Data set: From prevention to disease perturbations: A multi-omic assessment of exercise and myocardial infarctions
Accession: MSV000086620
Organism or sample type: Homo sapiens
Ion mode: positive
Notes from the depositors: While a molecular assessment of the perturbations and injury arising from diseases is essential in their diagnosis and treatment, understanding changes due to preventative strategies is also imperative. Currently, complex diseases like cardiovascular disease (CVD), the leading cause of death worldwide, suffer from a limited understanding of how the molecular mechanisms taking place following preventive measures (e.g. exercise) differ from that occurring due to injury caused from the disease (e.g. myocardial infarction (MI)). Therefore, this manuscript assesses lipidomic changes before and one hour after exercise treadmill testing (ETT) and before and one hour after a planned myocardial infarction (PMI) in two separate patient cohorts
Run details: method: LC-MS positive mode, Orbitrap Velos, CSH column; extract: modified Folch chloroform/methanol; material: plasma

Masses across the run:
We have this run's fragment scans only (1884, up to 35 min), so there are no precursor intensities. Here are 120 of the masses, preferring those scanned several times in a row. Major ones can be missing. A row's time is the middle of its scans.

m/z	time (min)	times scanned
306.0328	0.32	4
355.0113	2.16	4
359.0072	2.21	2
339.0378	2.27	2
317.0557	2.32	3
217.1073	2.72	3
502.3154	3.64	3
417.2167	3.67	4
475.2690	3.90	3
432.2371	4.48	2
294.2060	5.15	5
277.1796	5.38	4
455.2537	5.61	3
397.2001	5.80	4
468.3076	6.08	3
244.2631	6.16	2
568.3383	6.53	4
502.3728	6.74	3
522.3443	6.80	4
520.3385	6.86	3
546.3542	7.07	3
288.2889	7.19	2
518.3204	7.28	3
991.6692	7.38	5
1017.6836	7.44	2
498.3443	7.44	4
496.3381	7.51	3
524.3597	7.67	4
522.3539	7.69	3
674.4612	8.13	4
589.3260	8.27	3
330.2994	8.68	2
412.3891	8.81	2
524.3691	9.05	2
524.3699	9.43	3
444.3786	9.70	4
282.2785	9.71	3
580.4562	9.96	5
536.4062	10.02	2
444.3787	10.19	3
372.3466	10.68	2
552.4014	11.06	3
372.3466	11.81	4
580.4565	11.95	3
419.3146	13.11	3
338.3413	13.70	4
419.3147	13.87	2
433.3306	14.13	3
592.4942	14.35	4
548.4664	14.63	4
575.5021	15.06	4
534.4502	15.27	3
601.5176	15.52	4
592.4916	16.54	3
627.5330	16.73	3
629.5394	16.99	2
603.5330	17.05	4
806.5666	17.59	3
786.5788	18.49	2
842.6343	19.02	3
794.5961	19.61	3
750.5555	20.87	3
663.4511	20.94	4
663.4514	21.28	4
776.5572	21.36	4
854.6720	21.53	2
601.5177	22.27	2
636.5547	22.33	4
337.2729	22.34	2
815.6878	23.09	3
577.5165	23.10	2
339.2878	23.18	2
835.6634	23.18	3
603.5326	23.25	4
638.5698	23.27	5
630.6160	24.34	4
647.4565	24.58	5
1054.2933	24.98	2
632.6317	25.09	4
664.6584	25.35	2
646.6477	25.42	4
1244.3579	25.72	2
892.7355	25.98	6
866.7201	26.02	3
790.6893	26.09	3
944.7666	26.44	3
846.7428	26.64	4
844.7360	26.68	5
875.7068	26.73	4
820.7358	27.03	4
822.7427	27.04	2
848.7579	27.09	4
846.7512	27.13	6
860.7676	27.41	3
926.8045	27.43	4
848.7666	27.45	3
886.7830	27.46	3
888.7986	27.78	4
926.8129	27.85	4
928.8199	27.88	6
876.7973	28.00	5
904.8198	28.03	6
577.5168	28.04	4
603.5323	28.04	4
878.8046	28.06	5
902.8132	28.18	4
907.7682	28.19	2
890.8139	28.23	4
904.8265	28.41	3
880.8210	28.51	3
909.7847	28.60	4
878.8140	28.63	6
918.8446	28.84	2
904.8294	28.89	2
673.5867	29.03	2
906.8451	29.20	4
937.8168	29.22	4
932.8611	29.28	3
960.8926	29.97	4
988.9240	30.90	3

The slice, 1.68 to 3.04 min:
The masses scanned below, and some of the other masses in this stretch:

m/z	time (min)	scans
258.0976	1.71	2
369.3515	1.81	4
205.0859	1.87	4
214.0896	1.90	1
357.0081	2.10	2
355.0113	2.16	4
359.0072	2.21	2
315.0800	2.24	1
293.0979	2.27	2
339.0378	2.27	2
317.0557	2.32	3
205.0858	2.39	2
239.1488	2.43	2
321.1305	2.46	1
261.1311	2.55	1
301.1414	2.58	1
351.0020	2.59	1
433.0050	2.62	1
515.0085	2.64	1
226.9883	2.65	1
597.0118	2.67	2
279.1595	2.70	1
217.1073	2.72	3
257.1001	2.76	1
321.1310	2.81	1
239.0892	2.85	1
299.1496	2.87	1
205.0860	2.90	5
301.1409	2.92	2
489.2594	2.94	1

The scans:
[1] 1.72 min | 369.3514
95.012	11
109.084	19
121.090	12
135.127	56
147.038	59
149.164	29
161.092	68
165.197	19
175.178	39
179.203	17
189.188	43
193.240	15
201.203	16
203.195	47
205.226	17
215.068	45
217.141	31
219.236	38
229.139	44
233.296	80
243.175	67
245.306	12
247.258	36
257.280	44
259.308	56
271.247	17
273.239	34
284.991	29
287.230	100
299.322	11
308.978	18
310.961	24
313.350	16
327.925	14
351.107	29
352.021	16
The ion is C27H45+. A better scan would help confirm this. Much of the strong signal is not assigned to this ion.

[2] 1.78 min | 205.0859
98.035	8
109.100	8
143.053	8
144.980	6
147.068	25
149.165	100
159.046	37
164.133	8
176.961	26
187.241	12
Ion formula probably C12H13O3+. A better scan would help confirm this. Much of the strong signal is not assigned to this ion.

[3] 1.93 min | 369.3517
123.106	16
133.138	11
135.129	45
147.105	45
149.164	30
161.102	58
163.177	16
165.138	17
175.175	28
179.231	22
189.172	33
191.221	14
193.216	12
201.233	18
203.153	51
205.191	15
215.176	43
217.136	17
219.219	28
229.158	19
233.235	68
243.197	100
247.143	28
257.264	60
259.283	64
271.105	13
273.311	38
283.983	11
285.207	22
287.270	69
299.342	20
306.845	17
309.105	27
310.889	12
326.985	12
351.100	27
Ion formula probably C27H45+. A better scan would help confirm this. Much of the strong signal is not assigned to this ion.

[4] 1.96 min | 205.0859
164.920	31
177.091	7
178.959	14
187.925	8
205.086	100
Ion formula probably C12H13O3+. A better scan would help confirm this.

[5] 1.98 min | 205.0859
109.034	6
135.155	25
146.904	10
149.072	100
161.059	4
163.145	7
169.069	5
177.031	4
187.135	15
Ion formula probably C12H13O3+. A better scan would help confirm this. Much of the strong signal is not assigned to this ion.

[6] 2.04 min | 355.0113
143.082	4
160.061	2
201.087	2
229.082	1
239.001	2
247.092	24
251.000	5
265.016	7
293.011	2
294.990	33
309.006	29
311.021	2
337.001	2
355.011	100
Losses from the precursor: CH2O2 to 309.006, C2H4O2 to 294.990. Fragments with one fitting formula: 143.082 C6H11N2O2+. No formula scored well. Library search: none.

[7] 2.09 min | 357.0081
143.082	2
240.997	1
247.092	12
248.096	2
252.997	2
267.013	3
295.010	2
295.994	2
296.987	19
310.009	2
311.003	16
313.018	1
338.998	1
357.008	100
Losses from the precursor: CH2O2 to 311.003, C2H4O2 to 296.987. Fragments with one fitting formula: 143.082 C6H11N2O2+. No formula scored well. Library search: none.

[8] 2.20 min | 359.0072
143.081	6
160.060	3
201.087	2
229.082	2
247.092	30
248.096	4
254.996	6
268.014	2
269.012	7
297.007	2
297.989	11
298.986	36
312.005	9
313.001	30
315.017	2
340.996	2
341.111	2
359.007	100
Losses from the precursor: CH2O2 to 313.001, C2H4O2 to 298.986. Fragments with one fitting formula: 143.081 C6H11N2O2+. No formula scored well. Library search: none.

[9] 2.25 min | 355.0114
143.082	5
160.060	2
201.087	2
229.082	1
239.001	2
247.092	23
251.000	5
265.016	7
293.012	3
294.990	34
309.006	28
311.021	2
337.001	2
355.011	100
Losses from the precursor: CH2O2 to 309.006, C2H4O2 to 294.990. Fragments with one fitting formula: 143.082 C6H11N2O2+. No formula scored well. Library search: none.

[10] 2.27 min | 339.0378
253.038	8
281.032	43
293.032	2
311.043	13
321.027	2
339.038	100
Reads as metal adduct ion.

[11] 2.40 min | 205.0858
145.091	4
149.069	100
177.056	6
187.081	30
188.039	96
Ion formula probably C12H13O3+. A better scan would help confirm this. Much of the strong signal is not assigned to this ion.

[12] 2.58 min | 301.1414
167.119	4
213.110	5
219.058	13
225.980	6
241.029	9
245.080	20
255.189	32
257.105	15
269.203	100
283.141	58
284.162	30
Ion formula probably C16H22NaO4+. This ion alone may not settle the call.

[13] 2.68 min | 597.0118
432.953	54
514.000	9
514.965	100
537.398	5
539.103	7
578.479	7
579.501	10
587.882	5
Probably not a sample metabolite as such: salt cluster ion, C14H21O14Na8+. A better scan would help confirm this.

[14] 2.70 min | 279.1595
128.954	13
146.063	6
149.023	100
Ion formula probably C16H23O4+. A better scan would help confirm this.
Peak assignments:
149.023: C8H5O3+

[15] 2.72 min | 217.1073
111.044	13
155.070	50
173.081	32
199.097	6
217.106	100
Losses from the precursor: H2O to 199.097. Formula candidates: C10H17O5+, score 0.84. The first would be C10H16O5 as [M+H]+. Under C10H17O5+: peaks explained: 199.097 C10H15O4+, 173.081 C8H13O4+, 155.070 C8H11O3+, 111.044 C6H7O2+. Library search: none.

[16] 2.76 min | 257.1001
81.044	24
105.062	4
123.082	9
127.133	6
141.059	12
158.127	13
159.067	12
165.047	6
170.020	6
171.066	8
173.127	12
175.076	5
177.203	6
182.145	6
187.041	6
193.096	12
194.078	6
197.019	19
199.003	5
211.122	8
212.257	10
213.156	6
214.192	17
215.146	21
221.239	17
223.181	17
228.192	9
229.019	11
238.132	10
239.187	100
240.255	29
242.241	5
Fragments with one fitting formula: 81.044 C4H5N2+. No formula scored well. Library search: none.

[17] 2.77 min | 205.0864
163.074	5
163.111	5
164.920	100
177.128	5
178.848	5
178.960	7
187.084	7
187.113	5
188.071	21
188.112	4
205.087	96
Ion formula probably C12H13O3+. A better scan would help confirm this.

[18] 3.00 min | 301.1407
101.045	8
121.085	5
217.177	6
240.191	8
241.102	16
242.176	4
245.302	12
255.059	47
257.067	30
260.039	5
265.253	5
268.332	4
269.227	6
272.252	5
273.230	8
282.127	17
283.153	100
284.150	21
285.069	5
The ion is C16H22NaO4+. This ion alone may not settle the call.

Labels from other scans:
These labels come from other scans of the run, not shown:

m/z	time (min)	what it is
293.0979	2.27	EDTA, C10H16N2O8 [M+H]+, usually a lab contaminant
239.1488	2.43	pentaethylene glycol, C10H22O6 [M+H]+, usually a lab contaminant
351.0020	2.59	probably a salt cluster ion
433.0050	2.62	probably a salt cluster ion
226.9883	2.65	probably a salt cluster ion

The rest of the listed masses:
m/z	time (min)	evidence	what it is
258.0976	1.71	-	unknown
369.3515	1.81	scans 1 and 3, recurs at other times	probably C27H45+ (the spectrum may be mixed) (perhaps background, or a peak's tail)
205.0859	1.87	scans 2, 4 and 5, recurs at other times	tentatively C12H13O3+ (the spectrum may be mixed) (perhaps background, or a peak's tail)
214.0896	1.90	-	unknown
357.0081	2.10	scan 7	unknown
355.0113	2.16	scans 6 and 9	unknown
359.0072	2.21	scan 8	unknown
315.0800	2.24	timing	probably [M+Na]+ of the molecule that gives 293.0979 (EDTA), usually a lab contaminant
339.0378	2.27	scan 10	probably a metal adduct ion
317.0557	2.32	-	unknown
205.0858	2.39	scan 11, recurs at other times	tentatively C12H13O3+ (the spectrum may be mixed) (perhaps background, or a peak's tail)
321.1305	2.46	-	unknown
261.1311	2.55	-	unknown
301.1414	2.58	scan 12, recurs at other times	tentatively C16H22NaO4+ (perhaps background, or a peak's tail)
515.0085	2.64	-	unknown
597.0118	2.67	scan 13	probably a salt cluster ion
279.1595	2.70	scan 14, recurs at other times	tentatively C16H23O4+ (perhaps background, or a peak's tail)
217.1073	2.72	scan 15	unknown
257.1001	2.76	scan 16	unknown
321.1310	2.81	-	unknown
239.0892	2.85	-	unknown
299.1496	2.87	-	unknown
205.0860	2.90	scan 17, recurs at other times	tentatively C12H13O3+ (perhaps background, or a peak's tail)
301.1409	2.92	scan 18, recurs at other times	probably C16H22NaO4+ (perhaps background, or a peak's tail)
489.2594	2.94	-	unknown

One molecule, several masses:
- At 2.27 min, 2 masses probably come from one molecule, EDTA (C10H16N2O8), usually a lab contaminant: 293.0979 [M+H]+ and 315.0800 [M+Na]+.